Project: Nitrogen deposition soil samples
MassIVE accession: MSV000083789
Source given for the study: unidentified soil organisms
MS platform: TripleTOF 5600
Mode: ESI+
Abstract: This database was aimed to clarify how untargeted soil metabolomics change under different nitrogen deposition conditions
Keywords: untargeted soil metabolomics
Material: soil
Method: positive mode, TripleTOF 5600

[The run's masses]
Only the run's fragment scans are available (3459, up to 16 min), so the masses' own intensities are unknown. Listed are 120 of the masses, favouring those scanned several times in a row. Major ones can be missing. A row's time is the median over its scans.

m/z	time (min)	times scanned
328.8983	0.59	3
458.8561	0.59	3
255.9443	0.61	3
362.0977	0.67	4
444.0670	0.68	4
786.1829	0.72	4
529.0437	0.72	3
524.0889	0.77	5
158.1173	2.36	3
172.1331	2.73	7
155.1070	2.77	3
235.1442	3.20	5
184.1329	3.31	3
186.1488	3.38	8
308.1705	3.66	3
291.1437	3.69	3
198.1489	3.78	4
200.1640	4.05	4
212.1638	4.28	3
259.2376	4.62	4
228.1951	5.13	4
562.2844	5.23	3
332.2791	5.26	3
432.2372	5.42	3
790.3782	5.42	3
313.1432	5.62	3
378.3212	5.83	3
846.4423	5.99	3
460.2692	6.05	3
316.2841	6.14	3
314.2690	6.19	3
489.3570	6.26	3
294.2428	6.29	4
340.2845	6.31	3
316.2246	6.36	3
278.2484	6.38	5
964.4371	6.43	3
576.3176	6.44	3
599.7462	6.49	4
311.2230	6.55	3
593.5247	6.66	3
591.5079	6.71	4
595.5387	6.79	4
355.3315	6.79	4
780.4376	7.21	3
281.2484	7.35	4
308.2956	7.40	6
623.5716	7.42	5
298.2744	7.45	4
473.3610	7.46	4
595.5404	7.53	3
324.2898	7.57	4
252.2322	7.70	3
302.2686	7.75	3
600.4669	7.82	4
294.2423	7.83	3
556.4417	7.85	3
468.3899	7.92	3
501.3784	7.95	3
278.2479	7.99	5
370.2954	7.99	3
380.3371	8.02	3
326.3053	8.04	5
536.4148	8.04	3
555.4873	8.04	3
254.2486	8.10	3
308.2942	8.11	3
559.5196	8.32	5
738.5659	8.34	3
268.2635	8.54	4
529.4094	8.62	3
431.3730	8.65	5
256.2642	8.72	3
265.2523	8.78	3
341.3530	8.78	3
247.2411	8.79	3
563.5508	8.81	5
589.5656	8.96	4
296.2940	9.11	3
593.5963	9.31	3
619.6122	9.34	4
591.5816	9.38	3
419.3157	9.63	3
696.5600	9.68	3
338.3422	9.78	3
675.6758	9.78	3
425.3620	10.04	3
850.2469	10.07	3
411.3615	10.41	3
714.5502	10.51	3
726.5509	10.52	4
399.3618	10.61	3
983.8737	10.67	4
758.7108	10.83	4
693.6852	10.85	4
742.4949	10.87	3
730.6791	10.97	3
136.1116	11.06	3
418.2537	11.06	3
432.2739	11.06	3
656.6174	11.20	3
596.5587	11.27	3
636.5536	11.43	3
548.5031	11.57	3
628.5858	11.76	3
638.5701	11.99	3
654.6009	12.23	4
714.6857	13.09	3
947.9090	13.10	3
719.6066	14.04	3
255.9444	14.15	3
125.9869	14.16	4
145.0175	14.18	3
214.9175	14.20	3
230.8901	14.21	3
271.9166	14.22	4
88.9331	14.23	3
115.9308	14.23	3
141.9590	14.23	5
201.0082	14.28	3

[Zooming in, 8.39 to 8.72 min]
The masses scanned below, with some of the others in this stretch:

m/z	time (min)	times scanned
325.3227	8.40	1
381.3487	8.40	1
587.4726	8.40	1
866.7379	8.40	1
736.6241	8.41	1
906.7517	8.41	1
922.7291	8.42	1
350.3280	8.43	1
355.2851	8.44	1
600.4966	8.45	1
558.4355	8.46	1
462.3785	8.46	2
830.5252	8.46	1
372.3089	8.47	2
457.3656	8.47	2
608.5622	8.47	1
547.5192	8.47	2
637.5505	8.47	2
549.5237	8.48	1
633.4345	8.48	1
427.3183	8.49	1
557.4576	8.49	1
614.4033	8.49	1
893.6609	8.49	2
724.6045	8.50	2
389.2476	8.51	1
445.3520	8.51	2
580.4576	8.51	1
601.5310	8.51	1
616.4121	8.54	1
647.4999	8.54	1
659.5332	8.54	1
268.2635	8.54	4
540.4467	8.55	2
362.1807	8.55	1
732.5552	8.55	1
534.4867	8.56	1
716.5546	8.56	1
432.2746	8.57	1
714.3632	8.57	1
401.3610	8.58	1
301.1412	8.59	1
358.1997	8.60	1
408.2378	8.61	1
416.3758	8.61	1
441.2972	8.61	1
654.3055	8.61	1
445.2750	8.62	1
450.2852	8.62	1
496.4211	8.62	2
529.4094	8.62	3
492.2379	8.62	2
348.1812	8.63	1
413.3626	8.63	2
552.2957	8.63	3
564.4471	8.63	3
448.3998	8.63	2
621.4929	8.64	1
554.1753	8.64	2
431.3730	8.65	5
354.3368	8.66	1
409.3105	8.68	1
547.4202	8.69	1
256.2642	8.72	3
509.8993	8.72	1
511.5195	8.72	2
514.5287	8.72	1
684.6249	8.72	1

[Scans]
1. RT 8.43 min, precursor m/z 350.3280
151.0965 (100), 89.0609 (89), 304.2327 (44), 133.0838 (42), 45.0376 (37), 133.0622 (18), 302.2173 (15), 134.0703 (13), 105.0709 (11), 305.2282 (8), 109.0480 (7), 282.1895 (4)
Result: Small ions: 105.0709 C8H9+, 89.0609 C4H9O2+. Often a marker: 89.0609 (polyethylene glycol unit); isomers are possible. No formula scored well. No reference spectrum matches.

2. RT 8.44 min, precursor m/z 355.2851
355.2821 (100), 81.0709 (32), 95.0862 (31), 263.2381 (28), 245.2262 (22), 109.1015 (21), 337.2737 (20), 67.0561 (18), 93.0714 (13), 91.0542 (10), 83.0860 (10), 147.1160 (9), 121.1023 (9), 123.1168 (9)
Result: The ion is C21H39O4+. Confidence 1.00.
Peak formulas, by exact mass: 355.2821 = C21H39O4+ (precursor); 337.2737 = C21H37O3+ loss of H2O; 263.2381 = C18H31O+ loss of C3H8O3; 245.2262 = C18H29+; 147.1160 = C11H15+; 123.1168 = C9H15+; 121.1023 = C9H13+; 109.1015 = C8H13+; 95.0862 = C7H11+; 91.0542 = C7H7+; 83.0860 = C6H11+; 81.0709 = C6H9+

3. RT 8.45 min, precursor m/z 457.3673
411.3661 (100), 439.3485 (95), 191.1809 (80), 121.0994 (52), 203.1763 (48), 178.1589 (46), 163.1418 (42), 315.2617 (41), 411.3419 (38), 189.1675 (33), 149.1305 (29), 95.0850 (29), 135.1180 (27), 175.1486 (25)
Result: The ion is C30H49O3+. Some main peaks are unassigned, so the spectrum may be mixed.

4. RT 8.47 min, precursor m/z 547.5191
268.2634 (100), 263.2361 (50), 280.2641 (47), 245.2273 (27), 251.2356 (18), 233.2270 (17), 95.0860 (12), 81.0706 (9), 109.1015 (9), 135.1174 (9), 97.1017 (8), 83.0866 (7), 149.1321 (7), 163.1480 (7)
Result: Ranked ion formulas (unconfirmed): C35H67N2O2+ 0.64. Under C35H67N2O2+: assigned ions: 280.2641 C18H34NO+, 268.2634 C17H34NO+, 263.2361 C18H31O+, 251.2356 C17H31O+, 245.2273 C18H29+, 233.2270 C17H29+, 163.1480 C12H19+, 149.1321 C11H17+, 135.1174 C10H15+, 109.1015 C8H13+, 97.1017 C7H13+, 95.0860 C7H11+, 83.0866 C6H11+, 81.0706 C6H9+. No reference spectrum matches.

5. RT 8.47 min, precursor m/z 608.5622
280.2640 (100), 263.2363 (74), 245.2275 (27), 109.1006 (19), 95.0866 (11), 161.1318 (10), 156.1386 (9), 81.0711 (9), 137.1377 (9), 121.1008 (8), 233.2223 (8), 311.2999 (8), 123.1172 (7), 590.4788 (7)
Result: Ranked ion formulas (unconfirmed): C38H74NO4+ 0.75. Under C38H74NO4+: assigned ions: 280.2640 C18H34NO+, 263.2363 C18H31O+, 245.2275 C18H29+, 161.1318 C12H17+, 156.1386 C9H18NO+, 123.1172 C9H15+, 121.1008 C9H13+, 109.1006 C8H13+, 95.0866 C7H11+, 81.0711 C6H9+. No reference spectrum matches.

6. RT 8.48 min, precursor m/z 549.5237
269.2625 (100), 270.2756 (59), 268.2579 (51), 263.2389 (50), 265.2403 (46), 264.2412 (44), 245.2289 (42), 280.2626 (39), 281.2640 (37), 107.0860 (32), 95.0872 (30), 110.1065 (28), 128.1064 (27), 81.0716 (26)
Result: Small ions: 107.0860 C8H11+. No formula scored well. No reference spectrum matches.

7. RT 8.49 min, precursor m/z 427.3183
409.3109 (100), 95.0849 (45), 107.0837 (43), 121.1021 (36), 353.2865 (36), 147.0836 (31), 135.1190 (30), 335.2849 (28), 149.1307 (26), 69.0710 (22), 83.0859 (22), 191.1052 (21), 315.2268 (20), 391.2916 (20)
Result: Losses from the precursor: H2O to 409.3109. Small ions: 121.1021 C9H13+, 83.0859 C6H11+, 69.0710 C5H9+. Ranked ion formulas (unconfirmed): C26H44NaO3+ 0.32. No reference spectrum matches.

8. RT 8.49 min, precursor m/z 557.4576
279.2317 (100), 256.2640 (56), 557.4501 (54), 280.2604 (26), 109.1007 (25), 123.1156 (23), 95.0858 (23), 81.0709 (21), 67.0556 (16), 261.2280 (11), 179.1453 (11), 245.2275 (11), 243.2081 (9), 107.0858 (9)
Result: Possibly a dimer of the ion at 279.2317. Small ions: 107.0858 C8H11+, 95.0858 C7H11+, 81.0709 C6H9+, 67.0556 C5H7+. No formula scored well. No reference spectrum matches.

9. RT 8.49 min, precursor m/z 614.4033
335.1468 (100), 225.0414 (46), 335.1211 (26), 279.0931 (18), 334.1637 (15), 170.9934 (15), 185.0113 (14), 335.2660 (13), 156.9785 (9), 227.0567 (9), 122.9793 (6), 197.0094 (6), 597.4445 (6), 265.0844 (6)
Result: Ranked ion formulas (unconfirmed): C29H61NO10P+ 0.15. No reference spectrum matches.

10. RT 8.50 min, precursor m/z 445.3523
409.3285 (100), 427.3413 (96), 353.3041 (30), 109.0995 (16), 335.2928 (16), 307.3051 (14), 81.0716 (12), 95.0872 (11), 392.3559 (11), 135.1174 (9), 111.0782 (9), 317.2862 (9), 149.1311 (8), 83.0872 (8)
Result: Tentative composition C25H49O6+. This ion alone may not settle the call.

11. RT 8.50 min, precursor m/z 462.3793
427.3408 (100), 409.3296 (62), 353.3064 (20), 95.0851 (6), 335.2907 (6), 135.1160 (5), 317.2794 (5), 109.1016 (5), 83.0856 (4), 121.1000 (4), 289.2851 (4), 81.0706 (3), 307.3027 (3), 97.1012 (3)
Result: Probably MG 22:1;O2, C25H48O6, as [M+NH4]+. Confidence 0.75.
Peak formulas, by exact mass: 427.3408 = C25H47O5+ loss of H2O + NH3; 409.3296 = C25H45O4+ loss of 2 H2O + NH3; 353.3064 = C22H41O3+; 135.1160 = C10H15+; 109.1016 = C8H13+; 95.0851 = C7H11+; 83.0856 = C6H11+

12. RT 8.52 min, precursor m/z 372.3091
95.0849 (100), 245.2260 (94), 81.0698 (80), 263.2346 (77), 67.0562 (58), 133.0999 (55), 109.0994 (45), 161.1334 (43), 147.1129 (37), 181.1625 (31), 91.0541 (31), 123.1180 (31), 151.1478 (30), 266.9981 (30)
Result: [M+NH4]+ of MG 18:2, C21H38O4. Confidence 0.95.
Peak formulas, by exact mass: 245.2260 = C18H29+; 161.1334 = C12H17+; 151.1478 = C11H19+; 123.1180 = C9H15+; 95.0849 = C7H11+; 91.0541 = C7H7+; 81.0698 = C6H9+

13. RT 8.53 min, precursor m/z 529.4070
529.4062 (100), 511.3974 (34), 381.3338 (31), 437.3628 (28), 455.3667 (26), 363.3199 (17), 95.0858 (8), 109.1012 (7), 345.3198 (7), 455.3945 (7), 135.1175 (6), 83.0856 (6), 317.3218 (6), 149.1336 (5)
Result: Losses from the precursor: H2O to 511.3974. Small ions: 149.1336 C11H17+, 135.1175 C10H15+, 109.1012 C8H13+, 95.0858 C7H11+, 83.0856 C6H11+. No formula scored well. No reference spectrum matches.

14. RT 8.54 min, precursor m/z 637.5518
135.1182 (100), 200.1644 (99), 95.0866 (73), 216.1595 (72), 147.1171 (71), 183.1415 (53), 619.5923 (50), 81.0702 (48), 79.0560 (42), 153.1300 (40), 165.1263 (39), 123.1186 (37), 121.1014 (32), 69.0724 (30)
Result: Tentative composition C38H73N2O5+. This scan alone may not settle the call. Confidence 0.76.
Peak formulas, by exact mass: 216.1595 = C11H22NO3+; 200.1644 = C11H22NO2+; 147.1171 = C11H15+; 135.1182 = C10H15+; 121.1014 = C9H13+; 95.0866 = C7H11+; 81.0702 = C6H9+

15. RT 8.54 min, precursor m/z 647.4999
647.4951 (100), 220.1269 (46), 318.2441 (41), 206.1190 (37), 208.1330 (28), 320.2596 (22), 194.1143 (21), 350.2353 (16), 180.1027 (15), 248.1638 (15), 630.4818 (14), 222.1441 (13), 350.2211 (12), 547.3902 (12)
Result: No formula scored well. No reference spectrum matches.

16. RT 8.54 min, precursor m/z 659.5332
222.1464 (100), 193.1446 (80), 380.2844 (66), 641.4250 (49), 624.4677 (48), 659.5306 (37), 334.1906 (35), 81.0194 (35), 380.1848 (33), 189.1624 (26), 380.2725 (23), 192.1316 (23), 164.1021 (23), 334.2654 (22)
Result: Tentative composition C38H72N2NaO5+. This ion alone may not settle the call. Confidence 0.69.
Peak formulas, by exact mass: 659.5306 = C38H72N2NaO5+ (precursor); 222.1464 = C11H21NNaO2+; 193.1446 = C9H21O4+

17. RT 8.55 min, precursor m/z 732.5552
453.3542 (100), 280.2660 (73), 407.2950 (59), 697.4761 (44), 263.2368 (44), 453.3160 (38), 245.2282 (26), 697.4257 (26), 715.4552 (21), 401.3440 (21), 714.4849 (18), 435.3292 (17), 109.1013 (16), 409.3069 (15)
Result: Tentative composition C40H79NO8P+. Confidence 0.61. Likely class: Glycerophospholipids.
Peak formulas, by exact mass: 409.3069 = C21H46O5P+; 407.2950 = C21H44O5P+; 401.3440 = C27H45O2+; 280.2660 = C18H34NO+; 263.2368 = C18H31O+; 245.2282 = C18H29+; 109.1013 = C8H13+

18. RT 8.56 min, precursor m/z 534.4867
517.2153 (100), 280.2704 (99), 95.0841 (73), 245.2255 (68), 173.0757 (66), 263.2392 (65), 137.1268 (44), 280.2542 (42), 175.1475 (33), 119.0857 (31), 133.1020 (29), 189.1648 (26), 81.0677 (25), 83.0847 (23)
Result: Small ions: 133.1020 C10H13+, 119.0857 C9H11+, 83.0847 C6H11+. No formula scored well. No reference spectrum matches.

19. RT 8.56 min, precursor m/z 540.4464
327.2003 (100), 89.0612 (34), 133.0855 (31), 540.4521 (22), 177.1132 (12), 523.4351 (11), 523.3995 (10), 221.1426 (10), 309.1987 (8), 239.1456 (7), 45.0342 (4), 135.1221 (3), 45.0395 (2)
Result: [M+NH4]+ of C28H58O8; a weak lead is CCCCCCCCCCCCCCOCCOCCOCCOCCOCCOCCOCCO or something close to it. Confidence 0.57.
Peak formulas, by exact mass: 540.4521 = C28H62NO8+ (precursor); 327.2003 = C14H31O8+

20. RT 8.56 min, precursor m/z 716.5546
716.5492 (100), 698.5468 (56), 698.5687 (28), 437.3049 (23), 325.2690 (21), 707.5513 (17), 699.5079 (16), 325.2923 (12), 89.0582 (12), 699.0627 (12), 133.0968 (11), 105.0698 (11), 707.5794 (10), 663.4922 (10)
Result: Losses from the precursor: H2O to 698.5468. Small ions: 133.0968 C5H13N2O2+, 105.0698 C8H9+. No formula scored well. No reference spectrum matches.

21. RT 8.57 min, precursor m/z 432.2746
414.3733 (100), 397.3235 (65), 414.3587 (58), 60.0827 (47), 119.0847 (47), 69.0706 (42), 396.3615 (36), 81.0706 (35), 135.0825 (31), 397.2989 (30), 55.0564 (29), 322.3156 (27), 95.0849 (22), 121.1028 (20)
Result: Tentative composition C25H38NO5+. Some main peaks are unassigned, so the spectrum may be mixed.

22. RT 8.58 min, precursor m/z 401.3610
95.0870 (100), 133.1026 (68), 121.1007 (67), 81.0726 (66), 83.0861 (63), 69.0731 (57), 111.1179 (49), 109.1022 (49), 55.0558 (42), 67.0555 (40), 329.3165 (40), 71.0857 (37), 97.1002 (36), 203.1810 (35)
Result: Tentative composition C24H49O4+. Confidence 0.84.
Peak formulas, by exact mass: 203.1810 = C15H23+; 133.1026 = C10H13+; 121.1007 = C9H13+; 111.1179 = C8H15+; 109.1022 = C8H13+; 97.1002 = C7H13+; 95.0870 = C7H11+; 83.0861 = C6H11+; 71.0857 = C5H11+; 67.0555 = C5H7+

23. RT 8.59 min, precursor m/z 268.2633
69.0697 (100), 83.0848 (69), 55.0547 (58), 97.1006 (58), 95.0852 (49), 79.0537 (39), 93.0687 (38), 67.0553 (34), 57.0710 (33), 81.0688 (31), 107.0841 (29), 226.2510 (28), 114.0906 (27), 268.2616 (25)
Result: The ion is C17H34NO+. Confidence 1.00.
Peak formulas, by exact mass: 268.2616 = C17H34NO+ (precursor); 114.0906 = C6H12NO+; 97.1006 = C7H13+; 95.0852 = C7H11+; 83.0848 = C6H11+; 81.0688 = C6H9+; 79.0537 = C6H7+; 69.0697 = C5H9+; 67.0553 = C5H7+; 57.0710 = C4H9+; 55.0547 = C4H7+

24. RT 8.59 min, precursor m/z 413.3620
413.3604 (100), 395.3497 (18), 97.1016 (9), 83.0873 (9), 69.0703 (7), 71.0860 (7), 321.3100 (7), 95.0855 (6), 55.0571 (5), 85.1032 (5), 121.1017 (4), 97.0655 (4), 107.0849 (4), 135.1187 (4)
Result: The ion is C25H49O4+. Confidence 1.00.
Peak formulas, by exact mass: 413.3604 = C25H49O4+ (precursor); 121.1017 = C9H13+; 107.0849 = C8H11+; 97.1016 = C7H13+; 97.0655 = C6H9O+; 95.0855 = C7H11+; 71.0860 = C5H11+; 69.0703 = C5H9+

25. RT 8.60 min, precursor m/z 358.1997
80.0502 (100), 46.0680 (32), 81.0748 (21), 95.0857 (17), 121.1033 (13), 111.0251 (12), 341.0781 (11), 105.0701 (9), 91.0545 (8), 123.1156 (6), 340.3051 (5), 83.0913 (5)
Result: Small ions: 105.0701 C8H9+, 95.0857 C7H11+, 91.0545 C7H7+, 80.0502 C5H6N+. No formula scored well. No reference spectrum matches.

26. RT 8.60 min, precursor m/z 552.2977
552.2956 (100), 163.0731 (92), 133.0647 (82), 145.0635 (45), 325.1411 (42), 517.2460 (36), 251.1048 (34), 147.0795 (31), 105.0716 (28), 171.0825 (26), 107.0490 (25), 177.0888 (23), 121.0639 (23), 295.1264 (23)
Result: Tentative composition C32H42NO7+. This scan alone may not settle the call.

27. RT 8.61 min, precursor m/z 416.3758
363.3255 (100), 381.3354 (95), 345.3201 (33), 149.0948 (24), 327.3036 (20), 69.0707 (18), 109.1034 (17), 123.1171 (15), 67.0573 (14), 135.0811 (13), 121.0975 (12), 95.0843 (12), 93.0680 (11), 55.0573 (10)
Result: Tentative composition C24H50NO4+. This scan alone may not settle the call. Confidence 0.73.
Chance of each structure for C24H46O4 [M+NH4]+: CCCCCCCCCCCCCCCCC(C)(O)CC1(C)OC(=O)CC1O 0.05; Dilauroyl peroxide, CCCCCCCCCCCC(=O)OOC(=O)CCCCCCCCCCC 0.04; 4,5-dioctyloctanedioic acid, CCCCCCCCC(CCC(=O)O)C(CCCCCCCC)CCC(=O)O 0.04; 7,16-dimethyldocosanedioic acid, CC(CCCCCCCCC(C)CCCCCC(=O)O)CCCCCC(=O)O 0.04; something else 0.83
Peak formulas, by exact mass: 381.3354 = C24H45O3+ loss of H2O + NH3; 363.3255 = C24H43O2+ loss of 2 H2O + NH3; 327.3036 = C24H39+; 135.0811 = C9H11O+; 123.1171 = C9H15+; 69.0707 = C5H9+

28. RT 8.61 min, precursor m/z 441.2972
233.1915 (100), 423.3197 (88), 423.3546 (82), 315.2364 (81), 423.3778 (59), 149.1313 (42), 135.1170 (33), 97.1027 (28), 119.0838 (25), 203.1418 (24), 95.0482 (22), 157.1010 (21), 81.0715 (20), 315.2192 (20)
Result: Small ions: 135.1170 C10H15+, 97.1027 C7H13+. No formula scored well. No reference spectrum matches.

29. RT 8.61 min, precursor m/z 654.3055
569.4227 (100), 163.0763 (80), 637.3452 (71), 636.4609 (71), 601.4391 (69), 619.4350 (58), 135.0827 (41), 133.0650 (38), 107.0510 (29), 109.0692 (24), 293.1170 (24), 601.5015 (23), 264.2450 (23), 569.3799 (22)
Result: Tentative composition C39H44NO8+.

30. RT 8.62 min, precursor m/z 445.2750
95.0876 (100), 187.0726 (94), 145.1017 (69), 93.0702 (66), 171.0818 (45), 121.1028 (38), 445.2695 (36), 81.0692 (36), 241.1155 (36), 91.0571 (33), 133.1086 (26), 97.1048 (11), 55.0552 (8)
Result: Small ions: 145.1017 C11H13+, 93.0702 C7H9+, 55.0552 C4H7+. No formula scored well. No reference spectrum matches.

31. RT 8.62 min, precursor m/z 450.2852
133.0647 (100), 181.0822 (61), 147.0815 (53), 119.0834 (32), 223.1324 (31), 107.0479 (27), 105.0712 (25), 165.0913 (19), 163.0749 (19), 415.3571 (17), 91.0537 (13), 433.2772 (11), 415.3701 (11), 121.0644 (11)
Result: Ion C25H40NO6+, likely [M+NH4]+ of C25H36O6; structure open. Confidence 0.71.
Chance of each structure for C25H36O6 [M+NH4]+: COCC(O)COc1ccc(C(C)(C)c2ccc(OCC(O)COC(C)C)cc2)cc1 0.15; CC(C)OCC(O)COc1ccc(Cc2ccc(OCC(O)COC(C)C)cc2)cc1 (in silico) 0.08; something else 0.77
Peak formulas, by exact mass: 223.1324 = C13H19O3+; 165.0913 = C10H13O2+; 163.0749 = C10H11O2+; 147.0815 = C10H11O+; 133.0647 = C9H9O+; 121.0644 = C8H9O+; 105.0712 = C8H9+; 91.0537 = C7H7+

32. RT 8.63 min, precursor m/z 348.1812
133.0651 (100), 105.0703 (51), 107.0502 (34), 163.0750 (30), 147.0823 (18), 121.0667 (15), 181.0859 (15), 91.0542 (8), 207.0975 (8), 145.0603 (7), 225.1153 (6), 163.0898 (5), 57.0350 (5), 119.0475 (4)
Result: Ion C19H26NO5+, likely [M+NH4]+ of C19H22O5; structure open. Confidence 0.73.
Chance of each structure for C19H22O5 [M+NH4]+: OCC(O)COc1ccc(Cc2ccc(OCC3CO3)cc2)cc1 0.14; OCC(O)COc1ccccc1Cc1ccccc1OCC1CO1 0.06; OCC(O)COc1ccccc1Cc1ccc(OCC2CO2)cc1 0.05; something else 0.75
Peak formulas, by exact mass: 181.0859 = C10H13O3+; 163.0750 = C10H11O2+; 133.0651 = C9H9O+; 107.0502 = C7H7O+; 105.0703 = C8H9+; 91.0542 = C7H7+

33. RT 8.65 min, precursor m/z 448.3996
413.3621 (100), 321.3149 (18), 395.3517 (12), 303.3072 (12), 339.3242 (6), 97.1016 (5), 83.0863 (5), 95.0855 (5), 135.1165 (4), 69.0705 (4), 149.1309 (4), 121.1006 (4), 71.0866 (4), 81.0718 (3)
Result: A weak lead: MG 22:0;O, C25H50O5, [M+NH4]+. Confidence 0.67.
Peak formulas, by exact mass: 413.3621 = C25H49O4+ loss of H2O + NH3; 395.3517 = C25H47O3+ loss of 2 H2O + NH3; 339.3242 = C22H43O2+; 321.3149 = C22H41O+; 303.3072 = C22H39+; 135.1165 = C10H15+; 121.1006 = C9H13+; 97.1016 = C7H13+; 95.0855 = C7H11+; 83.0863 = C6H11+; 69.0705 = C5H9+

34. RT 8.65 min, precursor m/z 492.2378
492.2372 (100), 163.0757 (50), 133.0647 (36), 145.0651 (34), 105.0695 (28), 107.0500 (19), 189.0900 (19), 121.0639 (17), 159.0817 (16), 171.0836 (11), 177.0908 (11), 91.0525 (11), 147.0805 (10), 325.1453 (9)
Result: Ion C29H34NO6+, likely [M+NH4]+ of C29H30O6; structure open. Confidence 0.95.
Chance of each structure for C29H30O6 [M+NH4]+: c1ccc(OCC2CO2)c(Cc2cccc(Cc3ccccc3OCC3CO3)c2OCC2CO2)c1 0.09; CC(c1ccc(OCC2CO2)cc1)(c1ccc(OCC2CO2)cc1)c1ccc(OCC2CO2)cc1 0.06; c1cc(OCC2CO2)ccc1Cc1ccc(Cc2ccc(OCC3CO3)cc2)c(OCC2CO2)c1 0.04; something else 0.81
Peak formulas, by exact mass: 492.2372 = C29H34NO6+ (precursor); 325.1453 = C20H21O4+; 177.0908 = C11H13O2+; 163.0757 = C10H11O2+; 159.0817 = C11H11O+; 147.0805 = C10H11O+; 145.0651 = C10H9O+; 133.0647 = C9H9O+; 121.0639 = C8H9O+; 107.0500 = C7H7O+; 105.0695 = C8H9+

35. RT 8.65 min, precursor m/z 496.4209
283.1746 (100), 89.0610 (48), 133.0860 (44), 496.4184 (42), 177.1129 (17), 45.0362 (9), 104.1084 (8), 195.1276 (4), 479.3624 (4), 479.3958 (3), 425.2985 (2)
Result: Ion C26H58NO7+, likely [M+NH4]+ of C26H54O7; structure open. Confidence 0.90. Likely class: Organooxygen compounds.
Peak formulas, by exact mass: 496.4184 = C26H58NO7+ (precursor); 283.1746 = C12H27O7+

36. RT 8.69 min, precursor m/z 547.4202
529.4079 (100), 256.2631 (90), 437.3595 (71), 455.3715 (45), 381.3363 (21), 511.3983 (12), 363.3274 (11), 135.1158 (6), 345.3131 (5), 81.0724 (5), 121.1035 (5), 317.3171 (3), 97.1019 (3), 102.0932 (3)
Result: [M+H]+ of C30H58O8; a weak lead is bis(2,3-dihydroxypropyl) tetracosanedioate, O=C(CCCCCCCCCCCCCCCCCCCCCCC(=O)OCC(O)CO)OCC(O)CO or something close to it. Confidence 0.51.
Chance of each structure for C30H58O8 [M+H]+: bis(2,3-dihydroxypropyl) tetracosanedioate, O=C(CCCCCCCCCCCCCCCCCCCCCCC(=O)OCC(O)CO)OCC(O)CO 0.40; CC(=CCC(=O)OCC(O)COCC(O)COCC(O)CO)CCCC(C)CCCC(C)CCCC(C)C 0.04; something else 0.56
Peak formulas, by exact mass: 529.4079 = C30H57O7+ loss of H2O; 511.3983 = C30H55O6+ loss of 2 H2O; 455.3715 = C27H51O5+ loss of C3H8O3; 381.3363 = C24H45O3+

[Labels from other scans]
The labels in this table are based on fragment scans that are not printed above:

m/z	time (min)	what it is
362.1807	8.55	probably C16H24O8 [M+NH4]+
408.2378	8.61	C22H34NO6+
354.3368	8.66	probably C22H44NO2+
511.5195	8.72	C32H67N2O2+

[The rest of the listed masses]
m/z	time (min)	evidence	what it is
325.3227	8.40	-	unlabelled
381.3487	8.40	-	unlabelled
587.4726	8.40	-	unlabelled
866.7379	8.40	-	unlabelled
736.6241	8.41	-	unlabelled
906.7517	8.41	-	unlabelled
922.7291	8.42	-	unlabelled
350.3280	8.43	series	probably a PEG-type polymer or detergent, one of a series 44.026 Da apart in neutral mass
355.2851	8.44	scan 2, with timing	probably [M+H]+ of the molecule that gives 372.3089 (MG 18:2)
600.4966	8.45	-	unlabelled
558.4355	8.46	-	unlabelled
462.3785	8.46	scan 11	likely MG 22:1;O2, C25H48O6 [M+NH4]+
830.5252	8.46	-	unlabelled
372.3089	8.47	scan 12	MG 18:2, C21H38O4 [M+NH4]+
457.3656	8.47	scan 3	probably C30H49O3+ (the spectrum may be mixed)
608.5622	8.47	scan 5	unlabelled
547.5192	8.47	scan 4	unlabelled
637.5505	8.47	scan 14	tentatively C38H73N2O5+
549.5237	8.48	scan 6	unlabelled
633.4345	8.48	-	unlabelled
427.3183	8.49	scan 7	unlabelled
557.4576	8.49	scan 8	unlabelled
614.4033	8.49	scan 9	unlabelled
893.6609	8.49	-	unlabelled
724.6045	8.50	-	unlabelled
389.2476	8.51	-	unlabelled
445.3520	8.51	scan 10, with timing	probably [M+H]+ of the molecule that gives 462.3785 (likely MG 22:1;O2)
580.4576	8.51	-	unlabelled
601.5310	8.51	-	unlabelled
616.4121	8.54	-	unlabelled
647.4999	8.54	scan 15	unlabelled
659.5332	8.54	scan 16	tentatively C38H72N2NaO5+
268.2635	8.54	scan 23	C17H34NO+
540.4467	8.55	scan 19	tentatively CCCCCCCCCCCCCCOCCOCCOCCOCCOCCOCCOCCO or an isomer, C28H58O8 [M+NH4]+, usually a lab contaminant
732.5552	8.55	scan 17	tentatively C40H79NO8P+
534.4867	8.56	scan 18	unlabelled
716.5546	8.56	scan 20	unlabelled
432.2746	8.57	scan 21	tentatively C25H38NO5+ (the spectrum may be mixed)
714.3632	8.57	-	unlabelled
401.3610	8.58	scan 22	tentatively C24H49O4+
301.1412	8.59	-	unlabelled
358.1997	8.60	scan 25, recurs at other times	unlabelled (perhaps background, or a peak's tail)
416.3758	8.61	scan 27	tentatively C24H50NO4+
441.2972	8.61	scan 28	unlabelled
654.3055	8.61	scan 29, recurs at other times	tentatively C39H44NO8+ (perhaps background, or a peak's tail)
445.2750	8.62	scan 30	unlabelled
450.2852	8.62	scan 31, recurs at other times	probably C25H36O6 [M+NH4]+ (perhaps background, or a peak's tail)
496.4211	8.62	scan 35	probably C26H54O7 [M+NH4]+
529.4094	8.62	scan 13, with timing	probably [M+H-H2O]+ of the molecule that gives 547.4202 (tentatively bis(2,3-dihydroxypropyl) tetracosanedioate or an isomer)
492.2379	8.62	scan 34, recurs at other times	probably C29H30O6 [M+NH4]+ (perhaps background, or a peak's tail)
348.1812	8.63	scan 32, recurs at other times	probably C19H22O5 [M+NH4]+ (perhaps background, or a peak's tail)
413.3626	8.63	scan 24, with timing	probably [M+H-H2O]+ of the molecule that gives 448.3998 (tentatively MG 22:0;O)
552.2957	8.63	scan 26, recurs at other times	tentatively C32H42NO7+ (perhaps background, or a peak's tail)
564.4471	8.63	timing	probably [M+NH4]+ of the molecule that gives 547.4202 (tentatively bis(2,3-dihydroxypropyl) tetracosanedioate or an isomer)
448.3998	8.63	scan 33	tentatively MG 22:0;O, C25H50O5 [M+NH4]+
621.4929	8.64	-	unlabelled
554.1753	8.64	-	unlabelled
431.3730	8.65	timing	probably [M+H]+ of the molecule that gives 448.3998 (tentatively MG 22:0;O)
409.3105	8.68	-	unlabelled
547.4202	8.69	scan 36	tentatively bis(2,3-dihydroxypropyl) tetracosanedioate or an isomer, C30H58O8 [M+H]+
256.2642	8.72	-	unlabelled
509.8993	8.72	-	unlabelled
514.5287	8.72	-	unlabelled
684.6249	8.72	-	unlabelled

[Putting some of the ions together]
- At 8.46 min, 2 masses probably come from one molecule, likely MG 22:1;O2 (C25H48O6): 462.3785 [M+NH4]+ and 445.3520 [M+H]+.
- At 8.47 min, 2 masses probably come from one molecule, MG 18:2 (C21H38O4): 372.3089 [M+NH4]+ and 355.2851 [M+H]+.
- At 8.63 min, 3 masses probably come from one molecule, tentatively MG 22:0;O (C25H50O5): 448.3998 [M+NH4]+, 431.3730 [M+H]+ and 413.3626 [M+H-H2O]+.
- At 8.69 min, 3 masses probably come from one molecule, tentatively bis(2,3-dihydroxypropyl) tetracosanedioate or an isomer (C30H58O8): 547.4202 [M+H]+, 564.4471 [M+NH4]+ and 529.4094 [M+H-H2O]+.